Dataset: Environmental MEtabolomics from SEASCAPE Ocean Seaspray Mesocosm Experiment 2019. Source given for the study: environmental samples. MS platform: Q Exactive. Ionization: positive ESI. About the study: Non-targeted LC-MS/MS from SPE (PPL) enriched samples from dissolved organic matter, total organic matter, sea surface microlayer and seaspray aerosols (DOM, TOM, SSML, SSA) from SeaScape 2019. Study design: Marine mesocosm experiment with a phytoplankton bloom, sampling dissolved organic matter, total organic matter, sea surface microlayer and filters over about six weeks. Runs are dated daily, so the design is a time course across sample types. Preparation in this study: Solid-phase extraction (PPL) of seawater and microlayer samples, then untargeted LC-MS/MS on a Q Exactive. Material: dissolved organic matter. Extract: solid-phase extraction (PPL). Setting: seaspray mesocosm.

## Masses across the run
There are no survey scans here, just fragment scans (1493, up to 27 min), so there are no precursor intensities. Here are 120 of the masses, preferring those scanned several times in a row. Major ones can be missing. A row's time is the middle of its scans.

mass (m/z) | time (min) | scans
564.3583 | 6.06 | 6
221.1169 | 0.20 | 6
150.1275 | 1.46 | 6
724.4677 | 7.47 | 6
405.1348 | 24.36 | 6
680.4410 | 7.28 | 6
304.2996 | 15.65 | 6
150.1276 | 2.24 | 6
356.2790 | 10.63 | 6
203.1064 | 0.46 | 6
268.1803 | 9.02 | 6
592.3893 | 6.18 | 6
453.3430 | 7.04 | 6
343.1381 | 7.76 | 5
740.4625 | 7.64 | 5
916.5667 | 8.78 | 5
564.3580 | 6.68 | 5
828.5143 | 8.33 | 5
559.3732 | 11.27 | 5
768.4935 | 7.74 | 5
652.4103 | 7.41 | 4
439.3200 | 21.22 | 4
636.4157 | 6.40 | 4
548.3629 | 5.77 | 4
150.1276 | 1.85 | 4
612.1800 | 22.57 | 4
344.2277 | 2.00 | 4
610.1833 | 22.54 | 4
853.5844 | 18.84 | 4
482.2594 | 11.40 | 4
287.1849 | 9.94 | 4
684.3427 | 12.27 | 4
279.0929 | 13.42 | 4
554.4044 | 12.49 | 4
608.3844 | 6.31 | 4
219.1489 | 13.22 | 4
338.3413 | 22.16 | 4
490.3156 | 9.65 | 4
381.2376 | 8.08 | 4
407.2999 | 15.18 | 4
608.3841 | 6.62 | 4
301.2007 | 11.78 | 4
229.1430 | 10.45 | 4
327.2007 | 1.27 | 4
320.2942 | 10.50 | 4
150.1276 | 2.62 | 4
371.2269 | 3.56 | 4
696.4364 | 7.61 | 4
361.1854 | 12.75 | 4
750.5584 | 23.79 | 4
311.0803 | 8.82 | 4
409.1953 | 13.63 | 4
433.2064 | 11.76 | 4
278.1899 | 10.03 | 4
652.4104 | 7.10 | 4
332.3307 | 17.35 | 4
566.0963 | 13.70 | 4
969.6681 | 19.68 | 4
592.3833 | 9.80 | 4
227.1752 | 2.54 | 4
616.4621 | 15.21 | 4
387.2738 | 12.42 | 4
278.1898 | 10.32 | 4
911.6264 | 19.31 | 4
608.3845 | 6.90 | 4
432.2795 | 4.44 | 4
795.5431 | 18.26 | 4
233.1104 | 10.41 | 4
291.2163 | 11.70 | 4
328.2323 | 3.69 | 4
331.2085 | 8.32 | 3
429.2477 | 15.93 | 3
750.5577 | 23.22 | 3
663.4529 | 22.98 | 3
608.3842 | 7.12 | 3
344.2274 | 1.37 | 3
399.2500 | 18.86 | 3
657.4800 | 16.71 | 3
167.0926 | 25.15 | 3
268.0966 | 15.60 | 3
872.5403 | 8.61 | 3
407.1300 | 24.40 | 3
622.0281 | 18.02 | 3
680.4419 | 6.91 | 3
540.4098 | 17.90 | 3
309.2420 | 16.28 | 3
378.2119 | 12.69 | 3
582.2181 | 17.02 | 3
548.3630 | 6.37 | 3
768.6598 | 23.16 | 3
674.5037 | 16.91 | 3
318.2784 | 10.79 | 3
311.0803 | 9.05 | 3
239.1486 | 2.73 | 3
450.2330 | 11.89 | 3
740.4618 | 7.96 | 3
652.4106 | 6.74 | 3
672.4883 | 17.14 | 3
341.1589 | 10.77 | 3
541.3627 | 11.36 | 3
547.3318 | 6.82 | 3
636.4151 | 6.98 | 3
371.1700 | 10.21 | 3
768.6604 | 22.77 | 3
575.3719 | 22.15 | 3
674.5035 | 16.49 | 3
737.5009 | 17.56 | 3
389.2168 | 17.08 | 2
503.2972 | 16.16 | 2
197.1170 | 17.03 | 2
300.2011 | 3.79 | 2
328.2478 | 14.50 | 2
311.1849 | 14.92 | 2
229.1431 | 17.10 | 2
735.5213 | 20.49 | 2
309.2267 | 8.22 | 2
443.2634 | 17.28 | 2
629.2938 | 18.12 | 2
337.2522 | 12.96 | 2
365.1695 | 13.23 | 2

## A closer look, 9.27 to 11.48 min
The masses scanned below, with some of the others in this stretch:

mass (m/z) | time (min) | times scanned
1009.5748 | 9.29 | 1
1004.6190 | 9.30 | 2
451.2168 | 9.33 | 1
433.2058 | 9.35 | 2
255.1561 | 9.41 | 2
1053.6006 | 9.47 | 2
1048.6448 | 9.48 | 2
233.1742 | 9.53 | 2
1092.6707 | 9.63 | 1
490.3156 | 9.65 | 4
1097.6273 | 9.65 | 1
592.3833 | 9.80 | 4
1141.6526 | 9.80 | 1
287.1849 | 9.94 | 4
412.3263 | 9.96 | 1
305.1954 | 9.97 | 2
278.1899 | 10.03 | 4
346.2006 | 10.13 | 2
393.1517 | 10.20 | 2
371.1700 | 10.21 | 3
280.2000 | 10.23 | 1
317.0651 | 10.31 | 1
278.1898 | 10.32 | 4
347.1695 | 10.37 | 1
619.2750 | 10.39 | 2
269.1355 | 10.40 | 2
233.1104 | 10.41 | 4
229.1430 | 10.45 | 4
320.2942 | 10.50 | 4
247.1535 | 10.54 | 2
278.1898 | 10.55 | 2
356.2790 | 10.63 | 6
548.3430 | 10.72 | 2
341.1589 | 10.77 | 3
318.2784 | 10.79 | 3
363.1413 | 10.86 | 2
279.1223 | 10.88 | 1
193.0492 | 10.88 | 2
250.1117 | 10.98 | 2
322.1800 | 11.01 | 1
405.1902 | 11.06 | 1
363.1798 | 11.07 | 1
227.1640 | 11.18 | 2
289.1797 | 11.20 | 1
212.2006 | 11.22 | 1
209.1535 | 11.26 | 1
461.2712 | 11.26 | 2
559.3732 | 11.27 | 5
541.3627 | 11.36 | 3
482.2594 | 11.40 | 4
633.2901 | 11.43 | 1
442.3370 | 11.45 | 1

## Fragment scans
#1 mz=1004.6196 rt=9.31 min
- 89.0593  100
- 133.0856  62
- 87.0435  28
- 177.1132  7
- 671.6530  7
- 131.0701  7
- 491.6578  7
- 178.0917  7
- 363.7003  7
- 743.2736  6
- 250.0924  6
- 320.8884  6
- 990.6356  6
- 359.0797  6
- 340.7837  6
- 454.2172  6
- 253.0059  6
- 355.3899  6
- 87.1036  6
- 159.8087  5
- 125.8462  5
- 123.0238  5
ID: Likely OCCOCCOCCOCCOCCOCCOCCOCCOCCOCCOCCOCCOCCOCCOCCOCCOCCOCCOCCOCCOCCOCCO (C44H90O23, [M+NH4]+). Likely class: Organooxygen compounds. A better scan would help confirm this.
Ranked candidates for C44H90O23 [M+NH4]+:
- OCCOCCOCCOCCOCCOCCOCCOCCOCCOCCOCCOCCOCCOCCOCCOCCOCCOCCOCCOCCOCCOCCO, p=0.70
- something else, p=0.30
Fragment ions:
- 454.2172 = C33H28NO+
- 250.0924 = C9H16NO7+
- 133.0856 = C6H13O3+ from *CCOCCOCCO
- 131.0701 = C6H11O3+
- 89.0593 = C4H9O2+ from *CCOCCO
- 87.0435 = C4H7O2+

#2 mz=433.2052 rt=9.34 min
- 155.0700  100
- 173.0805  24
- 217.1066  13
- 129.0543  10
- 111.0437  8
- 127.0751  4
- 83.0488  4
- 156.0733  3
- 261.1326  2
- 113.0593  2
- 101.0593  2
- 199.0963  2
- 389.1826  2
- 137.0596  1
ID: Tentatively 1,4,7,14,17,20-hexaoxacyclohexacosane-8,13,21,26-tetrone, O=C1CCCCC(=O)OCCOCCOC(=O)CCCCC(=O)OCCOCCO1 or a related isomer (C20H32O10, [M+H]+).
Ranked candidates for C20H32O10 [M+H]+:
- 1,4,7,14,17,20-hexaoxacyclohexacosane-8,13,21,26-tetrone, O=C1CCCCC(=O)OCCOCCOC(=O)CCCCC(=O)OCCOCCO1, p=0.39
- something else, p=0.61
Fragment ions:
- 217.1066 = C10H17O5+
- 173.0805 = C8H13O4+
- 155.0700 = C8H11O3+
- 129.0543 = C6H9O3+
- 127.0751 = C7H11O2+
- 111.0437 = C6H7O2+
- 83.0488 = C5H7O+

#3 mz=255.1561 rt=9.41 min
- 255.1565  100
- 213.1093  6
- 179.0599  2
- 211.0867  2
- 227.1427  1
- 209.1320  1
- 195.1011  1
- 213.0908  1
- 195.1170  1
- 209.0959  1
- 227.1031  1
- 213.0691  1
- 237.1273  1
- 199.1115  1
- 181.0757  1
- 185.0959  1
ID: Ion formula probably C12H24NaO4+.

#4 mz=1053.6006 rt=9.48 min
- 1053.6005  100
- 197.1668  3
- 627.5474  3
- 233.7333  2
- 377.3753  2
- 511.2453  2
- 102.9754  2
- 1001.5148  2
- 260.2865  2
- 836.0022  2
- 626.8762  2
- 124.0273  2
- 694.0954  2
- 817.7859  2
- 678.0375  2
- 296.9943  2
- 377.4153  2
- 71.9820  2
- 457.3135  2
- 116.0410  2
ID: Ion formula probably C46H94NaO24+. Another ion of the same compound would help confirm this.

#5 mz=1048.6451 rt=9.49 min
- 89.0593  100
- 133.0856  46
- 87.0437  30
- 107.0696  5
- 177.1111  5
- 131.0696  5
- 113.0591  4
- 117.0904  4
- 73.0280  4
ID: Tentatively OCCOCCOCCOCCOCCOCCOCCOCCOCCOCCOCCOCCOCCOCCOCCOCCOCCOCCOCCOCCOCCOCCOCCO (C46H94O24, [M+NH4]+).
Ranked candidates for C46H94O24 [M+NH4]+:
- OCCOCCOCCOCCOCCOCCOCCOCCOCCOCCOCCOCCOCCOCCOCCOCCOCCOCCOCCOCCOCCOCCOCCO, p=0.67
- something else, p=0.33
Fragment ions:
- 177.1111 = C8H17O4+
- 133.0856 = C6H13O3+
- 131.0696 = C6H11O3+
- 107.0696 = C4H11O3+
- 89.0593 = C4H9O2+
- 87.0437 = C4H7O2+

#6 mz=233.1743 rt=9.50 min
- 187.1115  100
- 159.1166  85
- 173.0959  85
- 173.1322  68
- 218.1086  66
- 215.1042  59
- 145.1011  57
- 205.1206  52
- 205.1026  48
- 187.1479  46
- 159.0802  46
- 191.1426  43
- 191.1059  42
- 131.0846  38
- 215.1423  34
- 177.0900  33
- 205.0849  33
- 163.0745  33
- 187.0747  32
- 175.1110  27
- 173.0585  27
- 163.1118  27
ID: No annotation.

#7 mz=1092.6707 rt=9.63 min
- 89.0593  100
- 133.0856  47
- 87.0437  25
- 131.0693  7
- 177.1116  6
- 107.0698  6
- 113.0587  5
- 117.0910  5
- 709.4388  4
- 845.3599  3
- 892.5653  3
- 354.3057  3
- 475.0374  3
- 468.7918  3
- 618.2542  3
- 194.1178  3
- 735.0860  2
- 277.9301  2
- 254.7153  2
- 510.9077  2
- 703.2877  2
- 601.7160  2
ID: Tentatively OCCOCCOCCOCCOCCOCCOCCOCCOCCOCCOCCOCCOCCOCCOCCOCCOCCOCCOCCOCCOCCOCCOCCOCCO (C48H98O25, [M+NH4]+).
Ranked candidates for C48H98O25 [M+NH4]+:
- OCCOCCOCCOCCOCCOCCOCCOCCOCCOCCOCCOCCOCCOCCOCCOCCOCCOCCOCCOCCOCCOCCOCCOCCO, p=0.70
- something else, p=0.30
Fragment ions:
- 177.1116 = C8H17O4+
- 133.0856 = C6H13O3+
- 131.0693 = C6H11O3+
- 117.0910 = C6H13O2+
- 113.0587 = C6H9O2+
- 107.0698 = C4H11O3+
- 89.0593 = C4H9O2+
- 87.0437 = C4H7O2+

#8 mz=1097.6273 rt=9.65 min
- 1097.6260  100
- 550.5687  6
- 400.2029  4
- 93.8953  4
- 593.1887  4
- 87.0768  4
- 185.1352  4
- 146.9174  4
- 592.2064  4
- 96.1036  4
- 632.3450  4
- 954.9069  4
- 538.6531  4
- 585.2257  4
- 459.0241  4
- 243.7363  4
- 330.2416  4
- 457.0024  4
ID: Elutes with scan 7, and the two masses fit one molecule, C48H98O25, as [M+NH4]+ there and [M+Na]+ here. The ion is then C48H98NaO25+.

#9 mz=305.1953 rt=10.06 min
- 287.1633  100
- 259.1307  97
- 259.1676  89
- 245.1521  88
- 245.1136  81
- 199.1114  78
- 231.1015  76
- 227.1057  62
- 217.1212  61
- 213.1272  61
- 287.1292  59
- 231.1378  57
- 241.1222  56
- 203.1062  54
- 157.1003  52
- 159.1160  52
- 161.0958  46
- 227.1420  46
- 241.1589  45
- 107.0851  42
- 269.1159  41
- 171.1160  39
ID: Ion formula probably C15H29O6+. A better scan would help confirm this.

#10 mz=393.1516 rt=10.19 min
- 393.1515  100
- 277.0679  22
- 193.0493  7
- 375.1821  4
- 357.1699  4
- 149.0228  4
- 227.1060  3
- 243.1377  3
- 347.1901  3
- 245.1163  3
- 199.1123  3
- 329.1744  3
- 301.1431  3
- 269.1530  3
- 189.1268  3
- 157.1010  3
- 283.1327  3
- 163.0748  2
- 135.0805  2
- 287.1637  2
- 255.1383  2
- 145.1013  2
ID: Ion formula probably C18H26NaO8+.
Fragment ions:
- 393.1515 = precursor
- 301.1431 = C18H21O4+
- 277.0679 = C12H14NaO6+
- 255.1383 = C17H19O2+
- 245.1163 = C15H17O3+
- 243.1377 = C16H19O2+
- 227.1060 = C15H15O2+
- 199.1123 = C14H15O+
- 193.0493 = C10H9O4+
- 189.1268 = C13H17O+
- 163.0748 = C10H11O2+
- 157.1010 = C12H13+
- 149.0228 = C8H5O3+
- 145.1013 = C11H13+
- 135.0805 = C9H11O+

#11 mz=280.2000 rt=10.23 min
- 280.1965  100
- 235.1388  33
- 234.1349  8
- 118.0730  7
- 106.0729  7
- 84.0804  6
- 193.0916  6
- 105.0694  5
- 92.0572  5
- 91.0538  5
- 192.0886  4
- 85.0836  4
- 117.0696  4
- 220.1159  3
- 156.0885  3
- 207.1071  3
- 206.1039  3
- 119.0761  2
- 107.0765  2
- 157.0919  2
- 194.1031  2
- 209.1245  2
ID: Small ions: 117.0696 C9H9+, 105.0694 C8H9+, 91.0538 C7H7+, 84.0804 C5H10N+. Commonly read as 91.0538 (benzyl or tropylium), 84.0804 (lysine or pipecolate immonium), though other structures fit.

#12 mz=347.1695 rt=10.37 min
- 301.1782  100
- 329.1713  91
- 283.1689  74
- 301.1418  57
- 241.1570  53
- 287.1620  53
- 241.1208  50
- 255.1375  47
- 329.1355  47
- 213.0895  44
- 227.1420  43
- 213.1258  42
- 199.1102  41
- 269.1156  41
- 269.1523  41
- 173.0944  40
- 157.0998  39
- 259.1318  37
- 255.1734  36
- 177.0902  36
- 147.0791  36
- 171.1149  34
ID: Composition C16H27O8+; not identified further. A better scan would help confirm this.

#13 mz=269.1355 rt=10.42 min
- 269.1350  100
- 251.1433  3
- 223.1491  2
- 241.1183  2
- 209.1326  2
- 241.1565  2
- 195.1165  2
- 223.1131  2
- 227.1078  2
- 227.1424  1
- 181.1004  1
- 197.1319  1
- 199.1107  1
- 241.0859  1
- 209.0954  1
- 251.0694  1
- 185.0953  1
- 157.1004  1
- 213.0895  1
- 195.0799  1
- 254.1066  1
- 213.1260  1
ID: Reads as calcium adduct ion (CaC12H25N2S+).

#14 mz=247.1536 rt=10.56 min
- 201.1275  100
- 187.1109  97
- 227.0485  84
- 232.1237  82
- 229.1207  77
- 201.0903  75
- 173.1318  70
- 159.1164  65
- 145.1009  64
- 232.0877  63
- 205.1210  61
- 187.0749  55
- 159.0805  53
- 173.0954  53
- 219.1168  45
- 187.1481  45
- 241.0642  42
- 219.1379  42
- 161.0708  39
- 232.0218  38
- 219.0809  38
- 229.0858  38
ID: Composition C12H23O5+; not identified further. Another ion of the same compound would help confirm this.

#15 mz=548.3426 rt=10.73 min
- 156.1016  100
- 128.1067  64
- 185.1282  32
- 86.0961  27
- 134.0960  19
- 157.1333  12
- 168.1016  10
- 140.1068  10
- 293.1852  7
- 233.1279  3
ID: Ion formula probably C28H46N5O6+.
Fragment ions:
- 293.1852 = C16H25N2O3+
- 185.1282 = C9H17N2O2+
- 168.1016 = C9H14NO2+
- 157.1333 = C8H17N2O+
- 156.1016 = C8H14NO2+
- 140.1068 = C8H14NO+
- 134.0960 = C9H12N+
- 128.1067 = C7H14NO+
- 86.0961 = C5H12N+

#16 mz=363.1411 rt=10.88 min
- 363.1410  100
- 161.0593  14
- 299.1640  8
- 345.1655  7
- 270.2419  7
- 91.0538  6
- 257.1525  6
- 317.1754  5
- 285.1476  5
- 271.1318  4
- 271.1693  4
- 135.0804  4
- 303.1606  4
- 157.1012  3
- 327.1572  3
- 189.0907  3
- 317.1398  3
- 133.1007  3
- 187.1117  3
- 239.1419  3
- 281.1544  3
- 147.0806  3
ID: Ion formula probably C17H24NaO7+. A better scan would help confirm this.
Fragment ions:
- 363.1410 = precursor
- 271.1318 = C17H19O3+
- 189.0907 = C12H13O2+
- 187.1117 = C13H15O+
- 161.0593 = C10H9O2+
- 157.1012 = C12H13+
- 147.0806 = C10H11O+
- 135.0804 = C9H11O+
- 133.1007 = C10H13+
- 91.0538 = C7H7+

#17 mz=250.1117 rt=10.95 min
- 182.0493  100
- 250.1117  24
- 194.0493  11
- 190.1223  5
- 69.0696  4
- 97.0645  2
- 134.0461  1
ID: Likely N-(3-methylbut-2-enyl)-2-methylsulfanyl-7H-purin-6-amine, CSc1nc(NCC=C(C)C)c2[nH]cnc2n1 (C11H15N5S, [M+H]+). Likely class: Imidazopyrimidines.
Ranked candidates for C11H15N5S [M+H]+:
- N-(3-methylbut-2-enyl)-2-methylsulfanyl-7H-purin-6-amine, CSc1nc(NCC=C(C)C)c2[nH]cnc2n1, p=0.75
- something else, p=0.25
Fragment ions:
- 250.1117 = precursor
- 194.0493 = C7H8N5S+ from *CNc1nc(SC)nc2nc[nH]c12
- 182.0493 = C6H8N5S+ from *Nc1nc(SC)nc2nc[nH]c12
- 69.0696 = C5H9+ from *CC=C(C)C

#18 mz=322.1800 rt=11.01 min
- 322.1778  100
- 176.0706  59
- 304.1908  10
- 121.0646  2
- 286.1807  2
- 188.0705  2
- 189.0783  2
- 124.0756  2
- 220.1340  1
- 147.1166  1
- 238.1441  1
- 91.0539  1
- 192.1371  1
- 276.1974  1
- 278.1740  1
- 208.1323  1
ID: Ion formula probably C21H24NO2+.
Fragment ions:
- 322.1778 = precursor
- 176.0706 = C10H10NO2+
- 121.0646 = C8H9O+

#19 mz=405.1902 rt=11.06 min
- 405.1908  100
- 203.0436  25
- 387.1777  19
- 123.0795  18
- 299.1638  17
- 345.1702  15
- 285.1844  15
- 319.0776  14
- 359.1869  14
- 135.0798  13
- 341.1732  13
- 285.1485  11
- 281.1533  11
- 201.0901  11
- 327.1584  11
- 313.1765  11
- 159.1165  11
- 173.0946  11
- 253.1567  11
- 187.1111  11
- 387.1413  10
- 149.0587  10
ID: Composition C22H29O7+; not identified further.
Fragment ions:
- 405.1908 = precursor
- 345.1702 = C20H25O5+
- 341.1732 = C21H25O4+
- 327.1584 = C20H23O4+
- 299.1638 = C19H23O3+
- 285.1844 = C19H25O2+
- 285.1485 = C18H21O3+
- 281.1533 = C19H21O2+
- 201.0901 = C13H13O2+
- 187.1111 = C13H15O+
- 159.1165 = C12H15+
- 149.0587 = C9H9O2+
- 135.0798 = C9H11O+
- 123.0795 = C8H11O+

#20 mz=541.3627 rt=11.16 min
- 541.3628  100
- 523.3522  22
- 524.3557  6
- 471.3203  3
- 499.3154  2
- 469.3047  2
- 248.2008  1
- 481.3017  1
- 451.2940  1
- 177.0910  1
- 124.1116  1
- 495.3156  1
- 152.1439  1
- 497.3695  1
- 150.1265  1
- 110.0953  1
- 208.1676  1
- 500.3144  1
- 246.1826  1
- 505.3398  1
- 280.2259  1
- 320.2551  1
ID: C32H49N2O5+; most likely C32H48N2O5 as [M+H]+. No structure assigned.
Fragment ions:
- 541.3628 = precursor
- 523.3522 = C32H47N2O4+
- 499.3154 = C29H43N2O5+
- 471.3203 = C28H43N2O4+
- 469.3047 = C28H41N2O4+
- 451.2940 = C28H39N2O3+
- 248.2008 = C16H26NO+
- 177.0910 = C11H13O2+
- 152.1439 = C10H18N+
- 124.1116 = C8H14N+

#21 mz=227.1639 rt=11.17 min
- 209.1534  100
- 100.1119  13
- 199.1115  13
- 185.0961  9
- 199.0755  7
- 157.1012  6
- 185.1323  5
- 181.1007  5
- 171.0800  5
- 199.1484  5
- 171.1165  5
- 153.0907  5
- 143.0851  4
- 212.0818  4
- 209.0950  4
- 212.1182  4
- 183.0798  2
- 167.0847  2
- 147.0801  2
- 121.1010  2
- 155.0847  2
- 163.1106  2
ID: C13H23O3+; most likely C13H22O3 as [M+H]+. No structure assigned.
Fragment ions:
- 209.1534 = C13H21O2+
- 157.1012 = C12H13+
- 153.0907 = C9H13O2+
- 143.0851 = C11H11+

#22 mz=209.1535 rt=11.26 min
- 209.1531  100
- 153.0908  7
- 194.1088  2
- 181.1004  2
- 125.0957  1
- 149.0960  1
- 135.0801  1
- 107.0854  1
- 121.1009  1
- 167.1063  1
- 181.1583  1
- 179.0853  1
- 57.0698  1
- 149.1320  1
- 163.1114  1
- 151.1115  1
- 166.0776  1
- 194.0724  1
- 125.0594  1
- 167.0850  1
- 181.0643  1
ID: C13H21O2+; most likely C13H20O2 as [M+H]+. No structure assigned.
Fragment ions:
- 209.1531 = precursor
- 181.1583 = C12H21O+
- 167.1063 = C10H15O2+
- 163.1114 = C11H15O+
- 153.0908 = C9H13O2+
- 151.1115 = C10H15O+
- 149.1320 = C11H17+
- 149.0960 = C10H13O+
- 135.0801 = C9H11O+
- 125.0957 = C8H13O+
- 125.0594 = C7H9O2+
- 121.1009 = C9H13+
- 107.0854 = C8H11+
- 57.0698 = C4H9+

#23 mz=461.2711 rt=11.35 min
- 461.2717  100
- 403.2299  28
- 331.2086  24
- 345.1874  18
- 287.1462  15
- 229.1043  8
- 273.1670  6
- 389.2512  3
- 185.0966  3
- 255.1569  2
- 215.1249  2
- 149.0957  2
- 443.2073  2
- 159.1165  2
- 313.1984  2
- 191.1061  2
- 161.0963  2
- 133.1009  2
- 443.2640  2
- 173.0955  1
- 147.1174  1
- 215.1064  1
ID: C21H42NaO9+; most likely C21H42O9 as [M+Na]+. No structure assigned.
Ranked candidates for C21H42O9 [M+Na]+:
- CC(O)COC(C)COC(C)COC(C)COC(C)COC(C)COC(C)C(=O)O (in silico), p=0.08
- CC(O)COC(C)COC(C)COC(C)COC(C)COC(C)COCCC(=O)O, p=0.06
- CC(=O)COC(C)COC(CO)COC(C)COC(C)COC(C)COC(C)CO (in silico), p=0.05
- something else, p=0.81
Fragment ions:
- 461.2717 = precursor
- 403.2299 = C18H36NaO8+
- 389.2512 = C18H38NaO7+
- 345.1874 = C15H30NaO7+
- 331.2086 = C15H32NaO6+
- 313.1984 = C15H30NaO5+
- 287.1462 = C12H24NaO6+
- 273.1670 = C12H26NaO5+
- 255.1569 = C12H24NaO4+
- 229.1043 = C9H18NaO5+
- 215.1249 = C9H20NaO4+
- 215.1064 = C14H15O2+
- 191.1061 = C12H15O2+
- 185.0966 = C13H13O+
- 173.0955 = C12H13O+
- 161.0963 = C11H13O+
- 159.1165 = C12H15+
- 149.0957 = C10H13O+
- 147.1174 = C11H15+
- 133.1009 = C10H13+

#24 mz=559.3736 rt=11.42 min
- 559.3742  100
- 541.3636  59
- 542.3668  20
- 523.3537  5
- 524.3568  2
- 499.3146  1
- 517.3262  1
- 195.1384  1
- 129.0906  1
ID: Ion formula probably C32H51N2O6+.
Ranked candidates for C32H50N2O6 [M+H]+:
- CC1CC(C)CC(C)C(O)C(C#N)=CC=CCC(C2CCCC2C(=O)N2CCOCC2)OC(=O)CC(O)C(C)C1, p=0.12
- CC1(C)CC(C(CC(=O)O)NC(=O)CON=C2C=C3CCC4C(CCC5(C)C4CCC5(C)O)C3(C)CC2)CCO1, p=0.04
- something else, p=0.84
Fragment ions:
- 559.3742 = precursor
- 541.3636 = C32H49N2O5+
- 523.3537 = C32H47N2O4+

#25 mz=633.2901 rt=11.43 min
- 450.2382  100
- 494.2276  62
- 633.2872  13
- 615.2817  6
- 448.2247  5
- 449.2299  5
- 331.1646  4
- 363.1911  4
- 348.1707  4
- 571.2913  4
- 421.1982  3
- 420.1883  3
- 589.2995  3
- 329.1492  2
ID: C34H41N4O8+; most likely C34H40N4O8 as [M+H]+. No structure assigned.
Fragment ions:
- 633.2872 = precursor
- 615.2817 = C34H39N4O7+
- 494.2276 = C27H32N3O6+
- 450.2382 = C26H32N3O4+
- 363.1911 = C19H27N2O5+
- 348.1707 = C21H22N3O2+
- 331.1646 = C18H23N2O4+

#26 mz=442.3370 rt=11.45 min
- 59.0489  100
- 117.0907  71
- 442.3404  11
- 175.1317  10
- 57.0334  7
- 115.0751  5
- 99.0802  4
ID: Likely PPG (7), CC(O)COC(C)COC(C)COC(C)COC(C)COC(C)COC(C)CO (C21H44O8, [M+NH4]+).
Ranked candidates for C21H44O8 [M+NH4]+:
- PPG (7), CC(O)COC(C)COC(C)COC(C)COC(C)COC(C)COC(C)CO, p=0.86
- CC(O)COCC(C)OCC(C)OCC(C)OCC(C)OCC(C)OCC(C)O, p=0.03
- something else, p=0.11
Fragment ions:
- 442.3404 = precursor
- 175.1317 = C9H19O3+
- 117.0907 = C6H13O2+
- 115.0751 = C6H11O2+
- 99.0802 = C6H11O+
- 59.0489 = C3H7O+
- 57.0334 = C3H5O+

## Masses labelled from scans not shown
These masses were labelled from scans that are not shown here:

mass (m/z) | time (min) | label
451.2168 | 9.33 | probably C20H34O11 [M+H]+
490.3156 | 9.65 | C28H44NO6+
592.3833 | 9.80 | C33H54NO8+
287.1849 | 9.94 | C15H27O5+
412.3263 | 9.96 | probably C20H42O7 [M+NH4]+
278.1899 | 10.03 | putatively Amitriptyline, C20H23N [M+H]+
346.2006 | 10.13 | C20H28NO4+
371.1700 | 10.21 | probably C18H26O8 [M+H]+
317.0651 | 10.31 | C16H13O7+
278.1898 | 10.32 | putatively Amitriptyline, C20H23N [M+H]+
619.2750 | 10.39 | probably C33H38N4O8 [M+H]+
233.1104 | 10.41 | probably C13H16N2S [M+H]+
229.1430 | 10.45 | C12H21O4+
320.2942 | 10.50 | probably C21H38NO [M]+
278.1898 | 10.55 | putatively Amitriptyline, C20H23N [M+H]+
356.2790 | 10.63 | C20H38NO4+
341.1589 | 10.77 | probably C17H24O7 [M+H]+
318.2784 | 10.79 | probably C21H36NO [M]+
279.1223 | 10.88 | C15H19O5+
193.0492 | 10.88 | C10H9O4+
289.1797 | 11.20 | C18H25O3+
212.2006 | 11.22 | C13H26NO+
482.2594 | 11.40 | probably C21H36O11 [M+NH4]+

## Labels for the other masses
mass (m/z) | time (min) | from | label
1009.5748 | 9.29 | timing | probably [M+Na]+ of the molecule that gives 1004.6190 (C44H90O23), usually a lab contaminant
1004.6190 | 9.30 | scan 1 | likely OCCOCCOCCOCCOCCOCCOCCOCCOCCOCCOCCOCCOCCOCCOCCOCCOCCOCCOCCOCCOCCOCCO, C44H90O23 [M+NH4]+, usually a lab contaminant
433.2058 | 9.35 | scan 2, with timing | tentatively 1,4,7,14,17,20-hexaoxacyclohexacosane-8,13,21,26-tetrone or an isomer, C20H32O10 [M+H]+, usually a lab contaminant, though it may just be [M+H-H2O]+ of the molecule that gives 451.2168 (C20H34O11)
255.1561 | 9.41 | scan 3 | tentatively C12H24NaO4+
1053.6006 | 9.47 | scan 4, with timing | probably [M+Na]+ of the molecule that gives 1048.6448 (C46H94O24), usually a lab contaminant
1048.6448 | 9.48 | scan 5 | tentatively OCCOCCOCCOCCOCCOCCOCCOCCOCCOCCOCCOCCOCCOCCOCCOCCOCCOCCOCCOCCOCCOCCOCCO, C46H94O24 [M+NH4]+, usually a lab contaminant
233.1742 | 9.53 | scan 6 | not assigned
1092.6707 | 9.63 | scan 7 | tentatively OCCOCCOCCOCCOCCOCCOCCOCCOCCOCCOCCOCCOCCOCCOCCOCCOCCOCCOCCOCCOCCOCCOCCOCCO, C48H98O25 [M+NH4]+, usually a lab contaminant
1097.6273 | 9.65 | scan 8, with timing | probably [M+Na]+ of the molecule that gives 1092.6707 (C48H98O25), usually a lab contaminant
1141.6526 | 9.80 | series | likely an ethoxylated polymer, one of a series 44.026 Da apart in neutral mass
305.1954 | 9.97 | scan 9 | tentatively C15H29O6+
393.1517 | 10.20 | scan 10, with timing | probably [M+Na]+ of the molecule that gives 371.1700 (C18H26O8)
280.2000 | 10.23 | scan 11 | not assigned
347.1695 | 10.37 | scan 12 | probably C16H27O8+
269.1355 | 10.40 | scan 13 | probably a calcium adduct ion
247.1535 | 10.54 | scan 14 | probably C12H23O5+
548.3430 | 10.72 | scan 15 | tentatively C28H46N5O6+
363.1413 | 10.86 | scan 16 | tentatively C17H24NaO7+
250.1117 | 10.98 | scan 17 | likely N-(3-methylbut-2-enyl)-2-methylsulfanyl-7H-purin-6-amine, C11H15N5S [M+H]+
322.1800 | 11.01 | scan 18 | tentatively C21H24NO2+
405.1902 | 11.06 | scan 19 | C22H29O7+
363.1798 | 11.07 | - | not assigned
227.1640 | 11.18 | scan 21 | probably C13H22O3 [M+H]+
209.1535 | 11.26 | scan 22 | probably C13H20O2 [M+H]+
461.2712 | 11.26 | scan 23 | probably C21H42O9 [M+Na]+
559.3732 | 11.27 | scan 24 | tentatively C32H51N2O6+
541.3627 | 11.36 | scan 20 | probably C32H48N2O5 [M+H]+
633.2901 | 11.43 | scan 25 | probably C34H40N4O8 [M+H]+
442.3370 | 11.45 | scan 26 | likely PPG (7), C21H44O8 [M+NH4]+, usually a lab contaminant

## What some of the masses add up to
- At 9.30 min, 2 masses probably come from one molecule, likely OCCOCCOCCOCCOCCOCCOCCOCCOCCOCCOCCOCCOCCOCCOCCOCCOCCOCCOCCOCCOCCOCCO (C44H90O23), usually a lab contaminant: 1004.6190 [M+NH4]+ and 1009.5748 [M+Na]+.
- At 9.48 min, 2 masses probably come from one molecule, tentatively OCCOCCOCCOCCOCCOCCOCCOCCOCCOCCOCCOCCOCCOCCOCCOCCOCCOCCOCCOCCOCCOCCOCCO (C46H94O24), usually a lab contaminant: 1048.6448 [M+NH4]+ and 1053.6006 [M+Na]+.
- At 9.63 min, 2 masses probably come from one molecule, tentatively OCCOCCOCCOCCOCCOCCOCCOCCOCCOCCOCCOCCOCCOCCOCCOCCOCCOCCOCCOCCOCCOCCOCCOCCO (C48H98O25), usually a lab contaminant: 1092.6707 [M+NH4]+ and 1097.6273 [M+Na]+.
- At 10.21 min, 2 masses probably come from one molecule, C18H26O8: 371.1700 [M+H]+ and 393.1517 [M+Na]+.